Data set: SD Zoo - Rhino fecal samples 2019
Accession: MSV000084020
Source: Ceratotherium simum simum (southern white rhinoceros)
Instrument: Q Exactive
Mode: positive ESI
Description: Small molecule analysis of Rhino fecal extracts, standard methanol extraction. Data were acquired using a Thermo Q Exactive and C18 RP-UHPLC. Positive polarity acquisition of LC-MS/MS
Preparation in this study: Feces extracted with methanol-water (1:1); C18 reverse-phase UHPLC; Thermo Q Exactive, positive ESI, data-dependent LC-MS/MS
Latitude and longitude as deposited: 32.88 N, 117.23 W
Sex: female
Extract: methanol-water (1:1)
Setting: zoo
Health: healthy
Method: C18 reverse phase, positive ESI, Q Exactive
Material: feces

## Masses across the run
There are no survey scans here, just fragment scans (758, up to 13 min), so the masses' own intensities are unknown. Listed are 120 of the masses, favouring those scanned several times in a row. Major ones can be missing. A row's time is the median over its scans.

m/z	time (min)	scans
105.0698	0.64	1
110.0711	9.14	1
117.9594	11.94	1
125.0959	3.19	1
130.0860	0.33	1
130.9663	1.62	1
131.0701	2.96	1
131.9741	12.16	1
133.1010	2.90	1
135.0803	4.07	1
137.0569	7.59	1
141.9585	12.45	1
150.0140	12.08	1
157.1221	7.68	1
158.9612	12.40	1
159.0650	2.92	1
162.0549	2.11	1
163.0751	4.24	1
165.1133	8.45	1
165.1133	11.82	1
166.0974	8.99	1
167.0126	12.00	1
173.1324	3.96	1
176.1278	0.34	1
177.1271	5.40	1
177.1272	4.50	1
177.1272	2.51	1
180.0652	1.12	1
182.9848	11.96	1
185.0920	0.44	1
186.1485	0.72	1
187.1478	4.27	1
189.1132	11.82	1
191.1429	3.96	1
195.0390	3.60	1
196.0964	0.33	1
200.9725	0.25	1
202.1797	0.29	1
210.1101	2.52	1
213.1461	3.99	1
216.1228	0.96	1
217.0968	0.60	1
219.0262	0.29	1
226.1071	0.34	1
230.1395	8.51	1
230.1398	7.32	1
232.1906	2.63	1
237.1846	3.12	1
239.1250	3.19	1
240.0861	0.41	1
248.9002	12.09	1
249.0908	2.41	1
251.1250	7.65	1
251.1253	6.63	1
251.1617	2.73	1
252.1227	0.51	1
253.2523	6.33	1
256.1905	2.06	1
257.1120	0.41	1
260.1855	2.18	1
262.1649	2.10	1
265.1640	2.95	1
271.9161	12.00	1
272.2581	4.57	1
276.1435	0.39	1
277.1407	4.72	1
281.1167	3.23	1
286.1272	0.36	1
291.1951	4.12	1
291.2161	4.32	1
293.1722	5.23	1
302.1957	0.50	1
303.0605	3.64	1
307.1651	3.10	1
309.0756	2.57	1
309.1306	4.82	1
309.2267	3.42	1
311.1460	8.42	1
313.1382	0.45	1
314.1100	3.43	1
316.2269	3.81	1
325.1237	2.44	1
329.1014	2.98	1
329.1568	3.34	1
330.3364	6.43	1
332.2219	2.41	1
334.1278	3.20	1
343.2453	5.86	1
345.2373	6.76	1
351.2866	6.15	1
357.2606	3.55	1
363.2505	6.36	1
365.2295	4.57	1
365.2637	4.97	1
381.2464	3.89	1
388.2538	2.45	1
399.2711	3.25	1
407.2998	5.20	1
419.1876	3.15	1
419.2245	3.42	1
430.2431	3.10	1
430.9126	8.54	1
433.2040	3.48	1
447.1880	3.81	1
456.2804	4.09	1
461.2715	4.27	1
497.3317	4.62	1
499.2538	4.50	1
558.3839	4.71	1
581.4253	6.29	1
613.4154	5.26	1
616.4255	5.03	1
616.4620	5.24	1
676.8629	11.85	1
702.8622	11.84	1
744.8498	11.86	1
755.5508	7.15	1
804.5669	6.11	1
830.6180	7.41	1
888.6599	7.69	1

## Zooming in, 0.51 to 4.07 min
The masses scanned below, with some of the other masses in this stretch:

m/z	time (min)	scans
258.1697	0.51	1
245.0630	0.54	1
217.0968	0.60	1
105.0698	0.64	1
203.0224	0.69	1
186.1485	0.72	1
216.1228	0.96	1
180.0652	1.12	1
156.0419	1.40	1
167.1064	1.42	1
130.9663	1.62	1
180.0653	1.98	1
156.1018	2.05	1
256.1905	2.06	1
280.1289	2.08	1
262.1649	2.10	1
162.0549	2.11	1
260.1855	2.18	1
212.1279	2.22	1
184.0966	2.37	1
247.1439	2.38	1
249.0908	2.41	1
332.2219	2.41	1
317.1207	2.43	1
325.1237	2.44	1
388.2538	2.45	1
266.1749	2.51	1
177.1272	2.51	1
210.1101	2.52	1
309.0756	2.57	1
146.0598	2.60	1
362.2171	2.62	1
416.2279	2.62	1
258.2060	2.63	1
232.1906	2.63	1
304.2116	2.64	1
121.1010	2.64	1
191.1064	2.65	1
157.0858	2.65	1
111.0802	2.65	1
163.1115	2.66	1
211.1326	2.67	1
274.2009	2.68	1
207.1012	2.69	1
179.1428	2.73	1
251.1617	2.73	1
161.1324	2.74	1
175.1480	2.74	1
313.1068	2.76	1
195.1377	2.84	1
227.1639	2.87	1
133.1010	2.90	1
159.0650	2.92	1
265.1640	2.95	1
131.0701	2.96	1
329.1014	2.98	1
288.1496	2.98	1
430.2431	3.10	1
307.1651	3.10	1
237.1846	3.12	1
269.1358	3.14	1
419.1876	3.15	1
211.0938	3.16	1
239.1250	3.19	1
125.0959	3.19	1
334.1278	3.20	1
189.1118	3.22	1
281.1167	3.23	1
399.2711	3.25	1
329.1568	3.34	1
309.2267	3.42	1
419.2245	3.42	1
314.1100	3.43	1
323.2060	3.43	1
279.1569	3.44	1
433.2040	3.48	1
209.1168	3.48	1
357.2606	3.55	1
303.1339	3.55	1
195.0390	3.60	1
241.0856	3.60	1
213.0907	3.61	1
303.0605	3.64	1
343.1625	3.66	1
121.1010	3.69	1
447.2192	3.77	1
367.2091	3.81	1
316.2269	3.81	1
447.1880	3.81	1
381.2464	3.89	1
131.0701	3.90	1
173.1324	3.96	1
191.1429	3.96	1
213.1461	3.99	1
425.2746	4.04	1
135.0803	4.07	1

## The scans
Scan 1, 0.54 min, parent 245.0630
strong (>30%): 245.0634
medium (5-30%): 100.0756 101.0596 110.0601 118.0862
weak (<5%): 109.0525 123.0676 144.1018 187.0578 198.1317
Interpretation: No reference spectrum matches. No confident formula. By mass alone: 110.0601 C6H8NO+, 101.0596 C5H9O2+.

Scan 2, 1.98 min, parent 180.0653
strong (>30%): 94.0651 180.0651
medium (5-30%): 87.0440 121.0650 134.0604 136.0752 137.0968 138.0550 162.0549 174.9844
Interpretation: Putatively 4-Acetamidobenzoic acid (C9H9NO3, [M+H]+): CC(=O)Nc1ccc(C(=O)O)cc1. (Benzene and substituted derivatives).
Fragment ions: 94.0651 = C6H8N+ (C3H2O3 lost); 134.0604 = C8H8NO+ (CH2O2 lost); 136.0752 = C8H10NO+ (CO2 lost); 138.0550 = C7H8NO2+ (C2H2O lost); 162.0549 = C9H8NO2+ (H2O lost); 180.0651 = C9H10NO3+ precursor

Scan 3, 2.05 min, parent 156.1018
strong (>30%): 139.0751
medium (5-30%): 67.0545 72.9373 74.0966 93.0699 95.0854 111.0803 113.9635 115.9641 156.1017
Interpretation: The ion is C8H14NO2+. Confidence 0.99.
Fragment ions: 67.0545 = C5H7+ (C3H7NO2 lost); 74.0966 = C4H12N+ (C4H2O2 lost); 93.0699 = C7H9+ (CH5NO2 lost); 95.0854 = C7H11+ (CH3NO2 lost); 111.0803 = C7H11O+ (CH3NO lost); 139.0751 = C8H11O2+ (NH3 lost); 156.1017 = C8H14NO2+ precursor

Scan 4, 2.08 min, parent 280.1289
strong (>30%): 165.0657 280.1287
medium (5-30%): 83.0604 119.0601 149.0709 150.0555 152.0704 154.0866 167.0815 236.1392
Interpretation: Formula only (level 4): C13H17N3O4, [M+H]+.
Fragment ions: 83.0604 = C4H7N2+; 119.0601 = C7H7N2+; 149.0709 = C8H9N2O+; 150.0555 = C8H8NO2+; 152.0704 = C8H10NO2+; 154.0866 = C8H12NO2+; 165.0657 = C8H9N2O2+; 167.0815 = C8H11N2O2+; 236.1392 = C12H18N3O2+ (CO2 lost); 280.1287 = C13H18N3O4+ precursor

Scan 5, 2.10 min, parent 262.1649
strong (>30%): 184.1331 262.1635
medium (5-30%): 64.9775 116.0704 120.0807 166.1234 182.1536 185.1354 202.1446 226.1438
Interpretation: Ion C12H24NO5+, likely [M+H]+ of C12H23NO5; structure open. Confidence 0.97.
Fragment ions: 116.0704 = C5H10NO2+; 120.0807 = C8H10N+; 166.1234 = C10H16NO+; 182.1536 = C11H20NO+ (CH4O4 lost); 184.1331 = C10H18NO2+ (C2H6O3 lost); 202.1446 = C10H20NO3+ (C2H4O2 lost); 226.1438 = C12H20NO3+ (2 H2O lost); 262.1635 = C12H24NO5+ precursor

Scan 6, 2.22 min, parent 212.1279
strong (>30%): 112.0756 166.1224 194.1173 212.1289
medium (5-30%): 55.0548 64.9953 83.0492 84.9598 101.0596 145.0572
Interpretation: The ion is C11H18NO3+. Confidence 1.00.
Fragment ions: 55.0548 = C4H7+; 83.0492 = C5H7O+; 101.0596 = C5H9O2+; 112.0756 = C6H10NO+; 166.1224 = C10H16NO+ (CH2O2 lost); 194.1173 = C11H16NO2+ (H2O lost); 212.1289 = C11H18NO3+ precursor

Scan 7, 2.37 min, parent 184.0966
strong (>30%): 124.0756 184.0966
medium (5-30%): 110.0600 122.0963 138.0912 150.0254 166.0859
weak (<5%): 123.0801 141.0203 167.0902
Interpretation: Ion C9H14NO3+, likely [M+H]+ of C9H13NO3; structure open. Confidence 0.91.
Fragment ions: 110.0600 = C6H8NO+ (C3H6O2 lost); 122.0963 = C8H12N+ (CH2O3 lost); 123.0801 = C8H11O+ (CH3NO2 lost); 124.0756 = C7H10NO+ (C2H4O2 lost); 138.0912 = C8H12NO+ (CH2O2 lost); 166.0859 = C9H12NO2+ (H2O lost); 184.0966 = C9H14NO3+ precursor
Structure candidates for C9H13NO3 [M+H]+, most likely first: CC1(C)OC(=O)C2C(=O)NCCC21 0.07; O=C(O)CC12CCCN1C(=O)CC2 (in silico) 0.04; other 0.89

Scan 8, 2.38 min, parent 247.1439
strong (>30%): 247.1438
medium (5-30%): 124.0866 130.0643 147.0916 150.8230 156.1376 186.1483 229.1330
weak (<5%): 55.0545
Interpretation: The ion is C14H19N2O2+. Confidence 0.99.
Fragment ions: 55.0545 = C4H7+; 130.0643 = C9H8N+; 147.0916 = C9H11N2+; 229.1330 = C14H17N2O+ (H2O lost); 247.1438 = C14H19N2O2+ precursor

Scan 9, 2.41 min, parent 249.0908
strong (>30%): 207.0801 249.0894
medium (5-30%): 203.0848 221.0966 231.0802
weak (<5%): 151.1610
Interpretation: The ion is C17H13O2+. Confidence 1.00.
Fragment ions: 203.0848 = C16H11+ (CH2O2 lost); 207.0801 = C15H11O+ (C2H2O lost); 221.0966 = C16H13O+ (CO lost); 231.0802 = C17H11O+ (H2O lost); 249.0894 = C17H13O2+ precursor

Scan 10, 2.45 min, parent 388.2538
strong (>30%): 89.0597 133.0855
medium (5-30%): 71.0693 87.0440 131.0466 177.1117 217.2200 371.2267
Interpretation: C16H34O9, seen as [M+NH4]+; assigned to Octaethylene glycol, OCCOCCOCCOCCOCCOCCOCCOCCO. Confidence 0.90. Class: Organooxygen compounds.
Fragment ions: 87.0440 = C4H7O2+; 89.0597 = C4H9O2+; 133.0855 = C6H13O3+; 177.1117 = C8H17O4+; 371.2267 = C16H35O9+ (NH3 lost)
Structure candidates for C16H34O9 [M+NH4]+, most likely first: Octaethylene glycol, OCCOCCOCCOCCOCCOCCOCCOCCO 0.90; other 0.10

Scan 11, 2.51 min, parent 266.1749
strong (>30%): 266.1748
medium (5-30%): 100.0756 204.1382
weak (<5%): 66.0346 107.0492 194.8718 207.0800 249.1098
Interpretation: The ion is C15H24NO3+. Confidence 0.99.
Fragment ions: 66.0346 = C4H4N+; 100.0756 = C5H10NO+; 107.0492 = C7H7O+; 204.1382 = C13H18NO+ (C2H6O2 lost); 266.1748 = C15H24NO3+ precursor

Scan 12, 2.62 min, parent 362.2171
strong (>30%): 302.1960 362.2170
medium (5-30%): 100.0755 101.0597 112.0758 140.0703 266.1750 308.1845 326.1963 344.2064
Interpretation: Ion C17H32NO7+, likely [M+H]+ of C17H31NO7; structure open. Confidence 0.97.
Fragment ions: 100.0755 = C5H10NO+; 101.0597 = C5H9O2+; 112.0758 = C6H10NO+; 140.0703 = C7H10NO2+; 266.1750 = C15H24NO3+; 302.1960 = C15H28NO5+ (C2H4O2 lost); 308.1845 = C17H26NO4+ (3 H2O lost); 326.1963 = C17H28NO5+ (2 H2O lost); 344.2064 = C17H30NO6+ (H2O lost); 362.2170 = C17H32NO7+ precursor

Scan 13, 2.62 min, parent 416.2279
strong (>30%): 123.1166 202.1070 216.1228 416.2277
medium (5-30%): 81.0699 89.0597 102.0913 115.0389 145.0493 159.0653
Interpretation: Ion C20H34NO8+, likely [M+H]+ of C20H33NO8; structure open. Confidence 0.95.
Fragment ions: 81.0699 = C6H9+; 89.0597 = C4H9O2+; 102.0913 = C5H12NO+; 115.0389 = C5H7O3+; 123.1166 = C9H15+; 145.0493 = C6H9O4+; 159.0653 = C7H11O4+; 202.1070 = C9H16NO4+; 216.1228 = C10H18NO4+; 416.2277 = C20H34NO8+ precursor

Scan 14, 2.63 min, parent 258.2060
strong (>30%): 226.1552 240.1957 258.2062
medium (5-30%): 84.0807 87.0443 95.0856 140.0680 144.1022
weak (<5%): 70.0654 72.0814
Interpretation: Ion C14H28NO3+, likely [M+H]+ of C14H27NO3; structure open. Confidence 0.94.
Fragment ions: 70.0654 = C4H8N+; 72.0814 = C4H10N+; 84.0807 = C5H10N+; 87.0443 = C4H7O2+; 95.0856 = C7H11+; 144.1022 = C7H14NO2+; 240.1957 = C14H26NO2+ (H2O lost); 258.2062 = C14H28NO3+ precursor

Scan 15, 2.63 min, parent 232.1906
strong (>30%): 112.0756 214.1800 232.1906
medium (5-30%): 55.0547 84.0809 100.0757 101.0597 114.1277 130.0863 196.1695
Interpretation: Ion C12H26NO3+, likely [M+H]+ of C12H25NO3; structure open. Confidence 0.99.
Fragment ions: 55.0547 = C4H7+; 84.0809 = C5H10N+; 100.0757 = C5H10NO+; 101.0597 = C5H9O2+; 112.0756 = C6H10NO+; 114.1277 = C7H16N+; 130.0863 = C6H12NO2+; 196.1695 = C12H22NO+ (2 H2O lost); 214.1800 = C12H24NO2+ (H2O lost); 232.1906 = C12H26NO3+ precursor

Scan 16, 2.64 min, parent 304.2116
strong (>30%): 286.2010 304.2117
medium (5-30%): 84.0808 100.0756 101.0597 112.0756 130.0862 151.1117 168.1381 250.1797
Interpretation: Ion C15H30NO5+, likely [M+H]+ of C15H29NO5; structure open. Confidence 0.98. Class: Fatty Acyls.
Fragment ions: 84.0808 = C5H10N+; 100.0756 = C5H10NO+; 101.0597 = C5H9O2+; 112.0756 = C6H10NO+; 130.0862 = C6H12NO2+; 151.1117 = C10H15O+; 168.1381 = C10H18NO+; 250.1797 = C15H24NO2+ (3 H2O lost); 286.2010 = C15H28NO4+ (H2O lost); 304.2117 = C15H30NO5+ precursor
Structure candidates for C15H29NO5 [M+H]+, most likely first: O=C(O)CCCCCCCC(O)CNCCCCC(=O)O (in silico) 0.11; other 0.89

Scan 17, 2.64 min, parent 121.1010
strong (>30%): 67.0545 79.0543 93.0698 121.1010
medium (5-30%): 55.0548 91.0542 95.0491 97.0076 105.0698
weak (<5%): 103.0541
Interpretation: The ion is C9H13+. Confidence 1.00.
Fragment ions: 55.0548 = C4H7+ (C5H6 lost); 67.0545 = C5H7+ (C4H6 lost); 79.0543 = C6H7+ (C3H6 lost); 91.0542 = C7H7+ (C2H6 lost); 93.0698 = C7H9+ (C2H4 lost); 105.0698 = C8H9+ (CH4 lost); 121.1010 = C9H13+ precursor

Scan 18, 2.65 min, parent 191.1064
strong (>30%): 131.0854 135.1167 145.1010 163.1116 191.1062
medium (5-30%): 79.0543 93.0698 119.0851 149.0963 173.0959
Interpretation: The ion is C12H15O2+. Confidence 1.00.
Fragment ions: 79.0543 = C6H7+; 93.0698 = C7H9+ (C5H6O2 lost); 119.0851 = C9H11+ (C3H4O2 lost); 131.0854 = C10H11+ (C2H4O2 lost); 135.1167 = C10H15+ (C2O2 lost); 145.1010 = C11H13+ (CH2O2 lost); 149.0963 = C10H13O+ (C2H2O lost); 163.1116 = C11H15O+ (CO lost); 173.0959 = C12H13O+ (H2O lost); 191.1062 = C12H15O2+ precursor

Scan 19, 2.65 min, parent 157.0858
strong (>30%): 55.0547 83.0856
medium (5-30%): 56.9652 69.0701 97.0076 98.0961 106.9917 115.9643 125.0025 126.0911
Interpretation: The ion is C8H13O3+. Confidence 1.00.
Fragment ions: 55.0547 = C4H7+; 69.0701 = C5H9+ (C3H4O3 lost); 83.0856 = C6H11+ (C2H2O3 lost)
Structure candidates, most likely first: Suberic acid, O=C(O)CCCCCCC(=O)O as [M+H-H2O]+ 0.19; 3,3,5-trimethyloxane-2,6-dione, CC1CC(C)(C)C(=O)OC1=O as [M+H]+ 0.08; 3-ethyl-3-methyloxane-2,6-dione, CCC1(C)CCC(=O)OC1=O as [M+H]+ 0.07; 3,3-dimethyloxepane-2,7-dione, CC1(C)CCCC(=O)OC1=O as [M+H]+ 0.06; other 0.60

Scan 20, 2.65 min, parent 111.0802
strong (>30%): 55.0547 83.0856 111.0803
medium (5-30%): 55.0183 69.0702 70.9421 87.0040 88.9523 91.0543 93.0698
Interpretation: The ion is C7H11O+. Confidence 0.98.
Fragment ions: 55.0183 = C3H3O+ (C4H8 lost); 55.0547 = C4H7+ (C3H4O lost); 69.0702 = C5H9+ (C2H2O lost); 83.0856 = C6H11+ (CO lost); 93.0698 = C7H9+ (H2O lost); 111.0803 = C7H11O+ precursor

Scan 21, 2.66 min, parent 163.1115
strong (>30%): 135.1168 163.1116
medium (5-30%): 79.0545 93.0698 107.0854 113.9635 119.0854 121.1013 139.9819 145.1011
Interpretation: The ion is C11H15O+. Confidence 1.00.
Fragment ions: 79.0545 = C6H7+ (C5H8O lost); 93.0698 = C7H9+ (C4H6O lost); 107.0854 = C8H11+ (C3H4O lost); 119.0854 = C9H11+ (C2H4O lost); 121.1013 = C9H13+ (C2H2O lost); 135.1168 = C10H15+ (CO lost); 145.1011 = C11H13+ (H2O lost); 163.1116 = C11H15O+ precursor

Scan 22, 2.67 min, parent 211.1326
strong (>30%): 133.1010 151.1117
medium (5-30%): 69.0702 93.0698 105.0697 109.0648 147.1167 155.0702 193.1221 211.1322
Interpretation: Putatively Jasmonic acid (C12H18O3, [M+H]+): CCC=CCC1C(=O)CCC1CC(=O)O. (Fatty Acyls).
Fragment ions: 69.0702 = C5H9+; 93.0698 = C7H9+; 105.0697 = C8H9+; 109.0648 = C7H9O+; 133.1010 = C10H13+ (C2H6O3 lost); 147.1167 = C11H15+ (CH2O2 + H2O lost); 151.1117 = C10H15O+ (C2H4O2 lost); 155.0702 = C8H11O3+ (C4H8 lost); 193.1221 = C12H17O2+ (H2O lost); 211.1322 = C12H19O3+ precursor

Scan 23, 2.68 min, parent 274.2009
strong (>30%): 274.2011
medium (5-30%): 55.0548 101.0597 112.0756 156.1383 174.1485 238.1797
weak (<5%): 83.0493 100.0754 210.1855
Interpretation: Ion C14H28NO4+, likely [M+H]+ of C14H27NO4; structure open. Confidence 1.00. Class: Fatty Acyls.
Fragment ions: 55.0548 = C4H7+; 83.0493 = C5H7O+; 100.0754 = C5H10NO+; 101.0597 = C5H9O2+; 112.0756 = C6H10NO+; 156.1383 = C9H18NO+; 174.1485 = C9H20NO2+; 210.1855 = C13H24NO+ (CH2O2 + H2O lost); 238.1797 = C14H24NO2+ (2 H2O lost); 274.2011 = C14H28NO4+ precursor
Structure candidates for C14H27NO4 [M+H]+, most likely first: O=C(O)CCCCCCCCNCCCCC(=O)O (in silico) 0.16; other 0.84

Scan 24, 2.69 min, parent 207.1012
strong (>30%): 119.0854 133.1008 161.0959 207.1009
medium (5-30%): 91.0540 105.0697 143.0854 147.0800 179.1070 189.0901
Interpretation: The ion is C12H15O3+. Confidence 1.00.
Fragment ions: 91.0540 = C7H7+; 105.0697 = C8H9+; 119.0854 = C9H11+ (C3H4O3 lost); 133.1008 = C10H13+ (C2H2O3 lost); 143.0854 = C11H11+ (CH2O2 + H2O lost); 147.0800 = C10H11O+ (C2H4O2 lost); 161.0959 = C11H13O+ (CH2O2 lost); 179.1070 = C11H15O2+ (CO lost); 189.0901 = C12H13O2+ (H2O lost); 207.1009 = C12H15O3+ precursor

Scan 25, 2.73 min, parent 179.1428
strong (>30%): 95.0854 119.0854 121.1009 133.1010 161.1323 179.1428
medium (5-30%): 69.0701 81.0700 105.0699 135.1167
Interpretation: The ion is C12H19O+. Confidence 1.00.
Fragment ions: 69.0701 = C5H9+; 81.0700 = C6H9+ (C6H10O lost); 95.0854 = C7H11+ (C5H8O lost); 105.0699 = C8H9+ (C4H10O lost); 119.0854 = C9H11+ (C3H8O lost); 121.1009 = C9H13+ (C3H6O lost); 133.1010 = C10H13+ (C2H6O lost); 135.1167 = C10H15+ (C2H4O lost); 161.1323 = C12H17+ (H2O lost); 179.1428 = C12H19O+ precursor

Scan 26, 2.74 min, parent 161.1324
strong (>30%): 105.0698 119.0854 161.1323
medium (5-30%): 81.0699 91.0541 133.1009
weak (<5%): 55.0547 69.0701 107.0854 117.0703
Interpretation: The ion is C12H17+. Confidence 0.99.
Fragment ions: 55.0547 = C4H7+; 69.0701 = C5H9+ (C7H8 lost); 81.0699 = C6H9+ (C6H8 lost); 91.0541 = C7H7+ (C5H10 lost); 105.0698 = C8H9+ (C4H8 lost); 107.0854 = C8H11+ (C4H6 lost); 117.0703 = C9H9+ (C3H8 lost); 119.0854 = C9H11+ (C3H6 lost); 133.1009 = C10H13+ (C2H4 lost); 161.1323 = C12H17+ precursor

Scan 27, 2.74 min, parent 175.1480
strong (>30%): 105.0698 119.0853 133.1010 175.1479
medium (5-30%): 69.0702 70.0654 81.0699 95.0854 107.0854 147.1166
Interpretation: The ion is best explained as C13H19+.
Fragment ions: 69.0702 = C5H9+; 81.0699 = C6H9+ (C7H10 lost); 95.0854 = C7H11+ (C6H8 lost); 105.0698 = C8H9+ (C5H10 lost); 107.0854 = C8H11+ (C5H8 lost); 119.0853 = C9H11+ (C4H8 lost); 133.1010 = C10H13+ (C3H6 lost); 147.1166 = C11H15+ (C2H4 lost); 175.1479 = C13H19+ precursor

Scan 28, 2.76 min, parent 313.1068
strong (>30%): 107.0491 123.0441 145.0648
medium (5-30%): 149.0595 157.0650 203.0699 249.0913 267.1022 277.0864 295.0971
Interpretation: The ion is C18H17O5+. Confidence 1.00.
Fragment ions: 107.0491 = C7H7O+; 123.0441 = C7H7O2+; 145.0648 = C10H9O+; 149.0595 = C9H9O2+; 157.0650 = C11H9O+; 203.0699 = C12H11O3+; 249.0913 = C17H13O2+ (CH2O2 + H2O lost); 267.1022 = C17H15O3+ (CH2O2 lost); 277.0864 = C18H13O3+ (2 H2O lost); 295.0971 = C18H15O4+ (H2O lost)

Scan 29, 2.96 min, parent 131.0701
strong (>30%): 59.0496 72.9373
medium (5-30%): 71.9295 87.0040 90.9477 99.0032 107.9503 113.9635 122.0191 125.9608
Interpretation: Best ion formula, uncertain: C6H11O3+. Much of the strong signal is not assigned to this ion.

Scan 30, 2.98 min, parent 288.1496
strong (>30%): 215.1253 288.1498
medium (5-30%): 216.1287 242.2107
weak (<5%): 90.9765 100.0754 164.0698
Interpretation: Best ion formula, uncertain: C12H24NaO6+. What was isolated is the M+1 isotope of that ion. Confidence 0.62.

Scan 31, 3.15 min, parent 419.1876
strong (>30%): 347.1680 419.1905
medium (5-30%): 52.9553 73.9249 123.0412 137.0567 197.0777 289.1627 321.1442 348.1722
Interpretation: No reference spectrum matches. Ranked ion formulas (unconfirmed): C17H32NaO10+ 0.15.

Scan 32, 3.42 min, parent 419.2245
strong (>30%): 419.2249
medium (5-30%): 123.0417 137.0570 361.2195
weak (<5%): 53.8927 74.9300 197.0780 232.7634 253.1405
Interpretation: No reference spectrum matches. Ranked ion formulas (unconfirmed): C18H36NaO9+ 0.47.

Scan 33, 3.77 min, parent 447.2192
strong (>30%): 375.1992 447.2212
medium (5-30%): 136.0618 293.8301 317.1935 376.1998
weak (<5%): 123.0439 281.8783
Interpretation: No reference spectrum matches. Ranked ion formulas (unconfirmed): C17H31N6O8+ 0.16; C25H35O5S+ 0.15. By mass alone: 136.0618 C5H6N5+, 123.0439 C7H7O2+.

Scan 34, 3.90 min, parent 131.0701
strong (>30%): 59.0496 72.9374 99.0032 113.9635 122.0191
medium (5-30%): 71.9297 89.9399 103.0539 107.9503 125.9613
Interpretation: Best ion formula, uncertain: C6H11O3+. Much of the strong signal is not assigned to this ion.

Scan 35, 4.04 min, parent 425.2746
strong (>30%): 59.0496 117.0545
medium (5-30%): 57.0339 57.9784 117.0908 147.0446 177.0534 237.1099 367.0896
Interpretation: Ion C20H41O9+, likely [M+H]+ of C20H40O9; structure open. Confidence 0.74.
Fragment ions: 57.0339 = C3H5O+; 59.0496 = C3H7O+; 117.0545 = C5H9O3+; 117.0908 = C6H13O2+; 147.0446 = C9H7O2+
Structure candidates for C20H40O9 [M+H]+, most likely first: CC(O)COC(C)COC(C)COC(C)COC(C)COC(C)COCC(=O)O (in silico) 0.08; CC(CO)OCC(C)OCC(C)OCC(C)OCC(C)OCC(C)OCC(=O)O (in silico) 0.07; CC(O)COC(C)COC(C)COC(C)COC(C)COC(C)COC(=O)CO (in silico) 0.03; COC(C)COC(C)COC(C)COC(=O)OCC(C)OCC(C)OCC(C)O 0.03; other 0.79

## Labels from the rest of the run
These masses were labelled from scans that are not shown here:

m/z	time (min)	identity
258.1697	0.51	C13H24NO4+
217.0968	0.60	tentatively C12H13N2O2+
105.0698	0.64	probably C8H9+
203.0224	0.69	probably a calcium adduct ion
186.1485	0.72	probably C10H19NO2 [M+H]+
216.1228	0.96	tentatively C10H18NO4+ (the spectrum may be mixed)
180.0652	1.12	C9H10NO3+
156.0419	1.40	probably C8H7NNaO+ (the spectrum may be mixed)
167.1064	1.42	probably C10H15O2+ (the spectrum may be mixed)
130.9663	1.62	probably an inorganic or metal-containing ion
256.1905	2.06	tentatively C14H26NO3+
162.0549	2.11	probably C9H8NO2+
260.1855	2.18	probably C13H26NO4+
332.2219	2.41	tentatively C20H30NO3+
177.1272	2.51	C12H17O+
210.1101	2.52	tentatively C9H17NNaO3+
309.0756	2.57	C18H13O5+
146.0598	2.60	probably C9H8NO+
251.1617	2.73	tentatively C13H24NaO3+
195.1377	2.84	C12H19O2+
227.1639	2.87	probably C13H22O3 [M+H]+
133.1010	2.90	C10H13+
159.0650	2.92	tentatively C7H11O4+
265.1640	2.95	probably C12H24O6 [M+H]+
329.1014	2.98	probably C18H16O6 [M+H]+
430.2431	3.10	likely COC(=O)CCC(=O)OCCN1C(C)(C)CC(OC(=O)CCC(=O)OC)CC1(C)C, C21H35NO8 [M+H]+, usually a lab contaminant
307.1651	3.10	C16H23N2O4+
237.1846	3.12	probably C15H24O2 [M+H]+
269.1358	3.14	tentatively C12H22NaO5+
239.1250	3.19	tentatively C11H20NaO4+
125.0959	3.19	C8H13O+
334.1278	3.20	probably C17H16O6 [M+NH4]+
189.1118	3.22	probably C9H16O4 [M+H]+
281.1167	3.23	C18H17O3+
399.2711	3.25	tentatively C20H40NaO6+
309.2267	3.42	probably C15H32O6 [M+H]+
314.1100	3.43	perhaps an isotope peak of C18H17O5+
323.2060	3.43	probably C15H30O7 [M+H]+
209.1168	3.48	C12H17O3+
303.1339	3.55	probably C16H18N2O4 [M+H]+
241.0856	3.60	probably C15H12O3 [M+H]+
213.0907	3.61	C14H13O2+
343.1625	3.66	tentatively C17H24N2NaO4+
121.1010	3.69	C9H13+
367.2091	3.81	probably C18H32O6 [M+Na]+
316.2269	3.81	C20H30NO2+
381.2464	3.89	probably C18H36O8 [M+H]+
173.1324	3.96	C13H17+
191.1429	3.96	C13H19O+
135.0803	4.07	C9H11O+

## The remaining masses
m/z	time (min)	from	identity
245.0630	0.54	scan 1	no label
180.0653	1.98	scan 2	putatively 4-Acetamidobenzoic acid, C9H9NO3 [M+H]+
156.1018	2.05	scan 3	C8H14NO2+
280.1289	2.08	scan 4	probably C13H17N3O4 [M+H]+
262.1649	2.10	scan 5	probably C12H23NO5 [M+H]+
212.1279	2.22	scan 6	C11H18NO3+
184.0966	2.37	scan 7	probably C9H13NO3 [M+H]+
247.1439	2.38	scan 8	C14H19N2O2+
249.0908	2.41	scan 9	C17H13O2+
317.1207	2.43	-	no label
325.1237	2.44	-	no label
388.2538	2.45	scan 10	Octaethylene glycol, C16H34O9 [M+NH4]+, usually a lab contaminant
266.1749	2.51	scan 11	C15H24NO3+
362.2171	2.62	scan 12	probably C17H31NO7 [M+H]+
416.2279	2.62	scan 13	probably C20H33NO8 [M+H]+
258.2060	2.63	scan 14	probably C14H27NO3 [M+H]+
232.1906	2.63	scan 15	probably C12H25NO3 [M+H]+
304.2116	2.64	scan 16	probably C15H29NO5 [M+H]+
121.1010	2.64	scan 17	C9H13+
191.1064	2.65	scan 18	C12H15O2+
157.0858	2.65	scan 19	C8H13O3+
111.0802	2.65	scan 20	C7H11O+
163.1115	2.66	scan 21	C11H15O+
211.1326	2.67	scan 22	putatively Jasmonic acid, C12H18O3 [M+H]+
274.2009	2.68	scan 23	probably C14H27NO4 [M+H]+
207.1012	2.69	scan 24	C12H15O3+
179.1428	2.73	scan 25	C12H19O+
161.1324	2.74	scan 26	C12H17+
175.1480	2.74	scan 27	C13H19+
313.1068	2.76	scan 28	C18H17O5+
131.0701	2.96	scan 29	tentatively C6H11O3+ (the spectrum may be mixed)
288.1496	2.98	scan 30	perhaps an isotope peak of C12H24NaO6+
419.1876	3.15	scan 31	no label
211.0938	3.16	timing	probably [M+Na]+ of the molecule that gives 189.1118 (C9H16O4)
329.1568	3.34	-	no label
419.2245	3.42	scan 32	no label
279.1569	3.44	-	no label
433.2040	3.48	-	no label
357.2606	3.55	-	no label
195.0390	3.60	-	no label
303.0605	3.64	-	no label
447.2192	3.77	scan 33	no label
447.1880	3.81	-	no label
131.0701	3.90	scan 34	tentatively C6H11O3+ (the spectrum may be mixed)
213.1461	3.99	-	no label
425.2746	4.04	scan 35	probably C20H40O9 [M+H]+

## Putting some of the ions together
- At 3.22 min, 2 masses probably come from one molecule, C9H16O4: 189.1118 [M+H]+ and 211.0938 [M+Na]+.